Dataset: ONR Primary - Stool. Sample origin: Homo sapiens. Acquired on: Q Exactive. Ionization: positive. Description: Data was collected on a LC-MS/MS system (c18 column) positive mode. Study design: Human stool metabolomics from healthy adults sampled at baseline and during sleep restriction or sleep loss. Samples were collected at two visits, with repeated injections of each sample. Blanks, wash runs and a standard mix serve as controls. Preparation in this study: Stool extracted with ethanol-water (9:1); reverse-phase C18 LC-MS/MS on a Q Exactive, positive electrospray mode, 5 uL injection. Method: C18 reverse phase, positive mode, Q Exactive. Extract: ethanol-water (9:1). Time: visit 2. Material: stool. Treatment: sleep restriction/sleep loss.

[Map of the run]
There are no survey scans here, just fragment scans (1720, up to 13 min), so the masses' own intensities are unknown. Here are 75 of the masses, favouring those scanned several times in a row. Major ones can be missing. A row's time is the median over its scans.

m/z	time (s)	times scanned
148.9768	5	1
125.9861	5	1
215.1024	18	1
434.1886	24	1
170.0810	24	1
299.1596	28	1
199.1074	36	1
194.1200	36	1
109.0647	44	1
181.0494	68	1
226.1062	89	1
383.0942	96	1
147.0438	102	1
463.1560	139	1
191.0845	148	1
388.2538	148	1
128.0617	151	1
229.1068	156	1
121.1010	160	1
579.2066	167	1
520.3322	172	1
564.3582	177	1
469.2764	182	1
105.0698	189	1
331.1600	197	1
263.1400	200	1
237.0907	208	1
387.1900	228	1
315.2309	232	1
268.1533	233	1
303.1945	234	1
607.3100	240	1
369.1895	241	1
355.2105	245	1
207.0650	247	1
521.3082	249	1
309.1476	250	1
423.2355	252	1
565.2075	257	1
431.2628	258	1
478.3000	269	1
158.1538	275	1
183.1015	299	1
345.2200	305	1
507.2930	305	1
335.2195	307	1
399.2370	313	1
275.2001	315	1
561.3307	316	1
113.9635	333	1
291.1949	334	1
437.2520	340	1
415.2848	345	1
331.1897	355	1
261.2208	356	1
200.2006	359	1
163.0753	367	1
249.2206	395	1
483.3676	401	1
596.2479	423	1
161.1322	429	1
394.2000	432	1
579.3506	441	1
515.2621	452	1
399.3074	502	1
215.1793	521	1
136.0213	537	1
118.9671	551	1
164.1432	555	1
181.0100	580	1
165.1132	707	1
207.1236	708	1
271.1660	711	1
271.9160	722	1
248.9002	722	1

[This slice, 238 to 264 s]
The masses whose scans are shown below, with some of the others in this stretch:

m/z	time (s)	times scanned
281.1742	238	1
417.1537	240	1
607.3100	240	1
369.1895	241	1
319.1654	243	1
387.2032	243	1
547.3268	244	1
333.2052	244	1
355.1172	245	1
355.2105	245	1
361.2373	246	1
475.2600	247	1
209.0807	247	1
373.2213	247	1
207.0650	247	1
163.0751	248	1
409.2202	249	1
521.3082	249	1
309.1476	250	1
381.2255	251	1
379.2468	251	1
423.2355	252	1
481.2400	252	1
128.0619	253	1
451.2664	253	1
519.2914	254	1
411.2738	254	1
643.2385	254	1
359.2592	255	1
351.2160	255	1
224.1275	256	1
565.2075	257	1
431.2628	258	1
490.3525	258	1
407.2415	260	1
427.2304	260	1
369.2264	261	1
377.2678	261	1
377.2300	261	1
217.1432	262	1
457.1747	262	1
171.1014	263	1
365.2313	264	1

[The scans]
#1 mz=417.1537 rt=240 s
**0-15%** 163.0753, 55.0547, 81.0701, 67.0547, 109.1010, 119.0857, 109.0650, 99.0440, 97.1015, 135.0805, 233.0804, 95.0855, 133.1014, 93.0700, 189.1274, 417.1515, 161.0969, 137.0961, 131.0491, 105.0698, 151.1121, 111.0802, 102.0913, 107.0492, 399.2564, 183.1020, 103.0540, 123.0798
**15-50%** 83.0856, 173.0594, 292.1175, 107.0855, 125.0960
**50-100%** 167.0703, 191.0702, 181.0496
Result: Ion formula C22H25O8+; adduct and structure open.
Peak formulas, by exact mass: 55.0547 C4H7+; 67.0547 C5H7+; 81.0701 C6H9+; 83.0856 C6H11+; 93.0700 C7H9+; 95.0855 C7H11+; 97.1015 C7H13+; 99.0440 C5H7O2+; 103.0540 C8H7+; 105.0698 C8H9+; 107.0492 C7H7O+; 107.0855 C8H11+; 109.0650 C7H9O+; 109.1010 C8H13+; 111.0802 C7H11O+; 119.0857 C9H11+; 123.0798 C8H11O+; 125.0960 C8H13O+; 131.0491 C9H7O+; 133.1014 C10H13+; 135.0805 C9H11O+; 137.0961 C9H13O+; 151.1121 C10H15O+; 161.0969 C11H13O+; 163.0753 C10H11O2+; 167.0703 C9H11O3+; 173.0594 C11H9O2+; 181.0496 C9H9O4+; 183.1020 C10H15O3+; 189.1274 C13H17O+; 191.0702 C11H11O3+; 233.0804 C13H13O4+; 417.1515 C22H25O8+ (precursor)

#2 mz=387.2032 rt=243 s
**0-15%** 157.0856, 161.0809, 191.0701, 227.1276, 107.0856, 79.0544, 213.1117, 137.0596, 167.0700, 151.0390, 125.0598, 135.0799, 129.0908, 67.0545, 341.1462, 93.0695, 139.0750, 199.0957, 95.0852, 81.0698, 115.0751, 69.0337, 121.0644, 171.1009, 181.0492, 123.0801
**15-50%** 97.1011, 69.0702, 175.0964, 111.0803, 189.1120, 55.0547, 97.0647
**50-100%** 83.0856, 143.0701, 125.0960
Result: Fragments with one fitting formula: 161.0809 C7H13O4+, 157.0856 C8H13O3+, 143.0701 C7H11O3+, 129.0908 C7H13O2+, 125.0960 C8H13O+, 125.0598 C7H9O2+, 123.0801 C8H11O+, 121.0644 C8H9O+, 115.0751 C6H11O2+, 111.0803 C7H11O+, 107.0856 C8H11+, 97.1011 C7H13+, 97.0647 C6H9O+, 95.0852 C7H11+, 93.0695 C7H9+, 83.0856 C6H11+, 81.0698 C6H9+, 79.0544 C6H7+, 69.0702 C5H9+, 69.0337 C4H5O+, 67.0545 C5H7+, 55.0547 C4H7+. Formula candidates: C20H27N4O4+, score 0.11.

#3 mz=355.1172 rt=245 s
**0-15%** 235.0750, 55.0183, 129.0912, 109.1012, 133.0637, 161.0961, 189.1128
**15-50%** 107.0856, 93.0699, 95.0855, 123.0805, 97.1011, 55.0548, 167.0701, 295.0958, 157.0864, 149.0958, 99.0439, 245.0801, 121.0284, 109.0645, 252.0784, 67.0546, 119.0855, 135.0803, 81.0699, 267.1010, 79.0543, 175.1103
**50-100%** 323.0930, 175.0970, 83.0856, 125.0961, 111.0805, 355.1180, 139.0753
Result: C20H19O6+; most likely C20H18O6 as [M+H]+. No structure assigned.
Peak formulas, by exact mass: 55.0183 C3H3O+; 55.0548 C4H7+; 67.0546 C5H7+; 79.0543 C6H7+; 81.0699 C6H9+; 83.0856 C6H11+; 93.0699 C7H9+; 95.0855 C7H11+; 99.0439 C5H7O2+; 107.0856 C8H11+; 109.0645 C7H9O+; 109.1012 C8H13+; 111.0805 C7H11O+; 119.0855 C9H11+; 121.0284 C7H5O2+; 123.0805 C8H11O+; 125.0961 C8H13O+; 135.0803 C9H11O+; 139.0753 C8H11O2+; 149.0958 C10H13O+; 157.0864 C8H13O3+; 161.0961 C11H13O+; 167.0701 C9H11O3+; 235.0750 C16H11O2+; 245.0801 C14H13O4+; 252.0784 C16H12O3+•; 267.1010 C17H15O3+ loss of C3H4O3; 295.0958 C18H15O4+ loss of C2H4O2; 355.1180 C20H19O6+ (precursor)

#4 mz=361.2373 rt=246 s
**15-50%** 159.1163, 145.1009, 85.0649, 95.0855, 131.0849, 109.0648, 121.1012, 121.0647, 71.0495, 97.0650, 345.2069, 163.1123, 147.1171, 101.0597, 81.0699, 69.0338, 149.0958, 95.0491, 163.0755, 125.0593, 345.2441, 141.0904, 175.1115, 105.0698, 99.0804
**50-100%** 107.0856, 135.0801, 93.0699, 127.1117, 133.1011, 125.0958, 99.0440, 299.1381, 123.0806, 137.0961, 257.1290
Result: Tentative composition C22H33O4+.
Peak formulas, by exact mass: 69.0338 C4H5O+; 71.0495 C4H7O+; 81.0699 C6H9+; 85.0649 C5H9O+; 93.0699 C7H9+; 95.0491 C6H7O+; 95.0855 C7H11+; 97.0650 C6H9O+; 99.0440 C5H7O2+; 99.0804 C6H11O+; 101.0597 C5H9O2+; 105.0698 C8H9+; 107.0856 C8H11+; 109.0648 C7H9O+; 121.0647 C8H9O+; 121.1012 C9H13+; 123.0806 C8H11O+; 125.0593 C7H9O2+; 125.0958 C8H13O+; 127.1117 C8H15O+; 131.0849 C10H11+; 133.1011 C10H13+; 135.0801 C9H11O+; 137.0961 C9H13O+; 141.0904 C8H13O2+; 145.1009 C11H13+; 147.1171 C11H15+; 149.0958 C10H13O+; 159.1163 C12H15+; 163.0755 C10H11O2+; 163.1123 C11H15O+; 175.1115 C12H15O+; 345.2069 C21H29O4+ loss of CH4

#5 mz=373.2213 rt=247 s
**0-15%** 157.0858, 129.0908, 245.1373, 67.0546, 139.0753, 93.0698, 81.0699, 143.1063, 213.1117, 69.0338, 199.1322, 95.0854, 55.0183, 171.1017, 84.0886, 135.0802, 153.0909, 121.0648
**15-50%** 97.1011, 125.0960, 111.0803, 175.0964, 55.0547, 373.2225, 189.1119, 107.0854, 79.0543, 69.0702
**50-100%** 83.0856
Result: Tentative composition C19H33O7+.
Peak formulas, by exact mass: 55.0547 C4H7+; 67.0546 C5H7+; 69.0338 C4H5O+; 69.0702 C5H9+; 79.0543 C6H7+; 81.0699 C6H9+; 83.0856 C6H11+; 93.0698 C7H9+; 95.0854 C7H11+; 97.1011 C7H13+; 107.0854 C8H11+; 111.0803 C7H11O+; 125.0960 C8H13O+; 129.0908 C7H13O2+; 139.0753 C8H11O2+; 143.1063 C8H15O2+; 157.0858 C8H13O3+; 175.0964 C8H15O4+; 189.1119 C9H17O4+; 199.1322 C11H19O3+; 213.1117 C11H17O4+; 373.2225 C19H33O7+ (precursor)

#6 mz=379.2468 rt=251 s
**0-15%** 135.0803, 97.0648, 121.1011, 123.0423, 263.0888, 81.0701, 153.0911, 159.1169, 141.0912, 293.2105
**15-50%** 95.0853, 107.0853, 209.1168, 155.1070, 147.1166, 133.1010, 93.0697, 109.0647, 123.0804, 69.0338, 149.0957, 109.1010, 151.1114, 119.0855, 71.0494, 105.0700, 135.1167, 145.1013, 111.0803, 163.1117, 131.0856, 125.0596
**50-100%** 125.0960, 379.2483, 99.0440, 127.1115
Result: C22H35O5+; most likely C22H34O5 as [M+H]+. No structure assigned.
Peak formulas, by exact mass: 69.0338 C4H5O+; 71.0494 C4H7O+; 81.0701 C6H9+; 93.0697 C7H9+; 95.0853 C7H11+; 97.0648 C6H9O+; 99.0440 C5H7O2+; 105.0700 C8H9+; 107.0853 C8H11+; 109.0647 C7H9O+; 109.1010 C8H13+; 111.0803 C7H11O+; 119.0855 C9H11+; 121.1011 C9H13+; 123.0804 C8H11O+; 125.0596 C7H9O2+; 125.0960 C8H13O+; 127.1115 C8H15O+; 131.0856 C10H11+; 133.1010 C10H13+; 135.0803 C9H11O+; 135.1167 C10H15+; 141.0912 C8H13O2+; 145.1013 C11H13+; 147.1166 C11H15+; 149.0957 C10H13O+; 151.1114 C10H15O+; 153.0911 C9H13O2+; 155.1070 C9H15O2+; 159.1169 C12H15+; 163.1117 C11H15O+; 209.1168 C12H17O3+; 293.2105 C18H29O3+ loss of C4H6O2; 379.2483 C22H35O5+ (precursor)

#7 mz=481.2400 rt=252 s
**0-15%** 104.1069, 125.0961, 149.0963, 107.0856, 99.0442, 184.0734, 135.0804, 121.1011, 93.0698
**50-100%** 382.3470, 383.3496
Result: Fragments with one fitting formula: 125.0961 C8H13O+, 104.1069 C5H14NO+.

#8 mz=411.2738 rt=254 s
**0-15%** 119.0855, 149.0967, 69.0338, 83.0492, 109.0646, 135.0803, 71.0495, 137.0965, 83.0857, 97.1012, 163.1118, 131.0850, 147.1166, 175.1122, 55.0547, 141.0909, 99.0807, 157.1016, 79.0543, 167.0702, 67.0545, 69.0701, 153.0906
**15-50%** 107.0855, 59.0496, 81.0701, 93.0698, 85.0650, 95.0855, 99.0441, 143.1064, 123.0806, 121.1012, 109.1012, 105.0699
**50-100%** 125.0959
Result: C23H39O6+; most likely C23H38O6 as [M+H]+. No structure assigned.
Peak formulas, by exact mass: 55.0547 C4H7+; 59.0496 C3H7O+; 67.0545 C5H7+; 69.0338 C4H5O+; 69.0701 C5H9+; 71.0495 C4H7O+; 79.0543 C6H7+; 81.0701 C6H9+; 83.0492 C5H7O+; 83.0857 C6H11+; 85.0650 C5H9O+; 93.0698 C7H9+; 95.0855 C7H11+; 97.1012 C7H13+; 99.0441 C5H7O2+; 99.0807 C6H11O+; 105.0699 C8H9+; 107.0855 C8H11+; 109.0646 C7H9O+; 109.1012 C8H13+; 119.0855 C9H11+; 121.1012 C9H13+; 123.0806 C8H11O+; 125.0959 C8H13O+; 131.0850 C10H11+; 135.0803 C9H11O+; 137.0965 C9H13O+; 141.0909 C8H13O2+; 143.1064 C8H15O2+; 147.1166 C11H15+; 149.0967 C10H13O+; 153.0906 C9H13O2+; 157.1016 C12H13+; 163.1118 C11H15O+; 167.0702 C9H11O3+; 175.1122 C12H15O+

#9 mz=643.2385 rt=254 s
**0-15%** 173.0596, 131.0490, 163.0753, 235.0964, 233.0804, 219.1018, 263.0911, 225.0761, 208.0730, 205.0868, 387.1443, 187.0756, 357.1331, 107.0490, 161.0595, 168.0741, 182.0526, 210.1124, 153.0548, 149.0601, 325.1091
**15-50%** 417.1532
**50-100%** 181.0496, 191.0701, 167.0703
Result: [M+H]+, C33H38O13, COc1cc(C(=O)C(CO)Oc2c(OC)cc(C3OCC4C(c5cc(OC)c(O)c(OC)c5)OCC34)cc2OC)cc(OC)c1O, HDPP-syringaresinol [level 2].
Peak formulas, by exact mass: 107.0490 C7H7O+; 131.0490 C9H7O+; 149.0601 C9H9O2+; 153.0548 C8H9O3+ from *c1cc(OC)c(O)c(OC)c1; 161.0595 C10H9O2+; 163.0753 C10H11O2+; 167.0703 C9H11O3+; 173.0596 C11H9O2+; 181.0496 C9H9O4+ from *C(=O)c1cc(OC)c(O)c(OC)c1; 187.0756 C12H11O2+; 191.0701 C11H11O3+; 205.0868 C12H13O3+; 219.1018 C13H15O3+; 225.0761 C11H13O5+ from *C(CO)C(=O)c1cc(OC)c(O)c(OC)c1; 233.0804 C13H13O4+; 235.0964 C13H15O4+; 263.0911 C14H15O5+; 357.1331 C20H21O6+; 417.1532 C22H25O8+

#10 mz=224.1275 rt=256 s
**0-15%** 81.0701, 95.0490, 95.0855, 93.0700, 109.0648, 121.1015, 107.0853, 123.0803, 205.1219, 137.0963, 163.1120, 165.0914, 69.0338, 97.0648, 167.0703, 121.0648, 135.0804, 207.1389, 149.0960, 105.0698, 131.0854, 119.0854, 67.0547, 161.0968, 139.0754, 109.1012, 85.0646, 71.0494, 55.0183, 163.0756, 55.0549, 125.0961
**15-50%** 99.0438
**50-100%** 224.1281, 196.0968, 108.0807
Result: Ion formula C12H18NO3+; adduct and structure open.
Peak formulas, by exact mass: 55.0183 C3H3O+; 55.0549 C4H7+; 67.0547 C5H7+; 69.0338 C4H5O+; 71.0494 C4H7O+; 81.0701 C6H9+; 85.0646 C5H9O+; 93.0700 C7H9+; 95.0490 C6H7O+; 95.0855 C7H11+; 97.0648 C6H9O+; 99.0438 C5H7O2+; 105.0698 C8H9+; 107.0853 C8H11+; 108.0807 C7H10N+; 109.0648 C7H9O+; 109.1012 C8H13+; 119.0854 C9H11+; 121.0648 C8H9O+; 121.1015 C9H13+; 123.0803 C8H11O+; 125.0961 C8H13O+ loss of C4H5NO2; 131.0854 C10H11+ loss of C2H7NO3; 135.0804 C9H11O+ loss of C3H7NO2; 137.0963 C9H13O+ loss of C3H5NO2; 139.0754 C8H11O2+ loss of C4H7NO; 149.0960 C10H13O+ loss of C2H5NO2; 161.0968 C11H13O+ loss of CH5NO2; 163.0756 C10H11O2+ loss of C2H7NO; 163.1120 C11H15O+ loss of CH3NO2; 165.0914 C10H13O2+ loss of C2H5NO; 167.0703 C9H11O3+ loss of C3H7N; 196.0968 C10H14NO3+ loss of C2H4; 224.1281 C12H18NO3+ (precursor)

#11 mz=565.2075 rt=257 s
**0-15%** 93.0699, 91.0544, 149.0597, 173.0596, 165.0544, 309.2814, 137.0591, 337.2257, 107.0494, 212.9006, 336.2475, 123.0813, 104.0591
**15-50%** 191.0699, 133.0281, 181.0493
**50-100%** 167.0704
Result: Ion formula C31H33O10+; adduct and structure open.
Peak formulas, by exact mass: 91.0544 C7H7+; 93.0699 C7H9+; 107.0494 C7H7O+; 123.0813 C8H11O+; 133.0281 C8H5O2+; 137.0591 C8H9O2+; 149.0597 C9H9O2+; 165.0544 C9H9O3+; 167.0704 C9H11O3+; 173.0596 C11H9O2+; 181.0493 C9H9O4+; 191.0699 C11H11O3+

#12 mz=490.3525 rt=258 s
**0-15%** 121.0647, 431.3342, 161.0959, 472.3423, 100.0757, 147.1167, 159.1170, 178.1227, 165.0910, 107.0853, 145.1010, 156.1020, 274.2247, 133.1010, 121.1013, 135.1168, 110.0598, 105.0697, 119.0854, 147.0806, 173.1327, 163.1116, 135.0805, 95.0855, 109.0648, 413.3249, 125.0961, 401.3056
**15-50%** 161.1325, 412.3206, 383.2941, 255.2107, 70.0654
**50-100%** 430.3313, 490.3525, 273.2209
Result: Ion formula C29H48NO5+; adduct and structure open. Class: Steroids and steroid derivatives.
Peak formulas, by exact mass: 70.0654 C4H8N+; 100.0757 C5H10NO+; 105.0697 C8H9+; 107.0853 C8H11+; 110.0598 C6H8NO+; 119.0854 C9H11+; 121.0647 C8H9O+; 121.1013 C9H13+; 133.1010 C10H13+; 135.1168 C10H15+; 145.1010 C11H13+; 147.0806 C10H11O+; 147.1167 C11H15+; 156.1020 C8H14NO2+; 159.1170 C12H15+; 161.0959 C11H13O+; 161.1325 C12H17+; 165.0910 C10H13O2+; 178.1227 C11H16NO+; 255.2107 C19H27+; 273.2209 C19H29O+; 383.2941 C26H39O2+; 412.3206 C27H42NO2+ loss of C2H6O3; 430.3313 C27H44NO3+ loss of C2H4O2; 472.3423 C29H46NO4+ loss of H2O; 490.3525 C29H48NO5+ (precursor)

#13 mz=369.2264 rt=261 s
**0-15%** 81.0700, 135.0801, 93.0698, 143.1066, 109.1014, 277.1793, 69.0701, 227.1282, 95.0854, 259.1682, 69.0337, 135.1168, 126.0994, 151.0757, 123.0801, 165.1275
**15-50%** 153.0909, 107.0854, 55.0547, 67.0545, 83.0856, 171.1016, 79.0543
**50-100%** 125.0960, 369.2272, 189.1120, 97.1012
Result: Ion formula C20H33O6+; adduct and structure open.
Peak formulas, by exact mass: 55.0547 C4H7+; 67.0545 C5H7+; 69.0337 C4H5O+; 69.0701 C5H9+; 79.0543 C6H7+; 81.0700 C6H9+; 83.0856 C6H11+; 93.0698 C7H9+; 95.0854 C7H11+; 97.1012 C7H13+; 107.0854 C8H11+; 109.1014 C8H13+; 125.0960 C8H13O+; 135.0801 C9H11O+; 135.1168 C10H15+; 143.1066 C8H15O2+; 153.0909 C9H13O2+; 171.1016 C9H15O3+; 189.1120 C9H17O4+; 227.1282 C12H19O4+; 259.1682 C17H23O2+; 277.1793 C17H25O3+ loss of C3H8O3; 369.2272 C20H33O6+ (precursor)

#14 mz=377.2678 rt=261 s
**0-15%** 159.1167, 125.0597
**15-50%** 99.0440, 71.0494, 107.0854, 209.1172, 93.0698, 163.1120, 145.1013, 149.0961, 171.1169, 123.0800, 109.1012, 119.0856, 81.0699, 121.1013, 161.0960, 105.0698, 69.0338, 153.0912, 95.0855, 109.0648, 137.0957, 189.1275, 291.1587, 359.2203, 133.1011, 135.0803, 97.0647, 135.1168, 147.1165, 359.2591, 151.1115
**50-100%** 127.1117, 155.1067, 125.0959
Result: Tentative composition C23H37O4+. This ion alone may not settle the call.
Peak formulas, by exact mass: 69.0338 C4H5O+; 71.0494 C4H7O+; 81.0699 C6H9+; 93.0698 C7H9+; 95.0855 C7H11+; 97.0647 C6H9O+; 99.0440 C5H7O2+; 105.0698 C8H9+; 107.0854 C8H11+; 109.0648 C7H9O+; 109.1012 C8H13+; 119.0856 C9H11+; 121.1013 C9H13+; 123.0800 C8H11O+; 125.0597 C7H9O2+; 125.0959 C8H13O+; 127.1117 C8H15O+; 133.1011 C10H13+; 135.0803 C9H11O+; 135.1168 C10H15+; 137.0957 C9H13O+; 145.1013 C11H13+; 147.1165 C11H15+; 149.0961 C10H13O+; 151.1115 C10H15O+; 153.0912 C9H13O2+; 155.1067 C9H15O2+; 159.1167 C12H15+; 161.0960 C11H13O+; 163.1120 C11H15O+; 171.1169 C13H15+; 189.1275 C13H17O+; 209.1172 C12H17O3+; 291.1587 C17H23O4+ loss of C6H14; 359.2591 C23H35O3+ loss of H2O

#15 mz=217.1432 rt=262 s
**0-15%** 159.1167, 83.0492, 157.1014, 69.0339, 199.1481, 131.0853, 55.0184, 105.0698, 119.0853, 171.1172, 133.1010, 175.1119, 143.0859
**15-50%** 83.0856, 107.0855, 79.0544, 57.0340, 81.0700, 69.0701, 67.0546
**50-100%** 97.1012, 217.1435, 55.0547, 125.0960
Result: Ion formula C11H21O4+; adduct and structure open.
Peak formulas, by exact mass: 55.0184 C3H3O+; 55.0547 C4H7+; 57.0340 C3H5O+; 67.0546 C5H7+; 69.0339 C4H5O+; 69.0701 C5H9+; 79.0544 C6H7+; 81.0700 C6H9+; 83.0492 C5H7O+; 83.0856 C6H11+; 97.1012 C7H13+; 105.0698 C8H9+; 107.0855 C8H11+; 119.0853 C9H11+; 125.0960 C8H13O+ loss of C3H8O3; 131.0853 C10H11+; 133.1010 C10H13+; 217.1435 C11H21O4+ (precursor)

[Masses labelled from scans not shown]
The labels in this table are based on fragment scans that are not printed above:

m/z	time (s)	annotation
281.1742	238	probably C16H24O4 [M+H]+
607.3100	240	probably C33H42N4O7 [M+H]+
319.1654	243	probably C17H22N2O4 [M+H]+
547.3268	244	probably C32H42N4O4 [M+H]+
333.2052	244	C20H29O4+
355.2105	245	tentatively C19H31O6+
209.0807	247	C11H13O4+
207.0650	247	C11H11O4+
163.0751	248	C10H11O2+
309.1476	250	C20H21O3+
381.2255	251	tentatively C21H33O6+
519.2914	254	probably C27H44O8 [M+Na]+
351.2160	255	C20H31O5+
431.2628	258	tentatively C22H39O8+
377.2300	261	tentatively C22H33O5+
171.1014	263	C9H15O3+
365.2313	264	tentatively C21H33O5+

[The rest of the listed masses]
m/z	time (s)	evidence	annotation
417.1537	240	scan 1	C22H25O8+
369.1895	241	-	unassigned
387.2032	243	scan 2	unassigned
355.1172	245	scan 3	probably C20H18O6 [M+H]+
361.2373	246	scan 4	tentatively C22H33O4+
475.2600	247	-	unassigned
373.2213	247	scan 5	tentatively C19H33O7+
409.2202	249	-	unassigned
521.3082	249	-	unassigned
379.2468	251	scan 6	probably C22H34O5 [M+H]+
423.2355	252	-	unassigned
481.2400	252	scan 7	unassigned
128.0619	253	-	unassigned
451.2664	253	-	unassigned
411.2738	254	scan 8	probably C23H38O6 [M+H]+
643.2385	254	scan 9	putatively HDPP-syringaresinol, C33H38O13 [M+H]+
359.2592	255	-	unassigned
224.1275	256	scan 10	C12H18NO3+
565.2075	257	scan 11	C31H33O10+
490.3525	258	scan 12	C29H48NO5+
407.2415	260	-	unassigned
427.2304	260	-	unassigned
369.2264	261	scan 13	C20H33O6+
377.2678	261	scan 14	tentatively C23H37O4+
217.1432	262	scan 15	C11H21O4+
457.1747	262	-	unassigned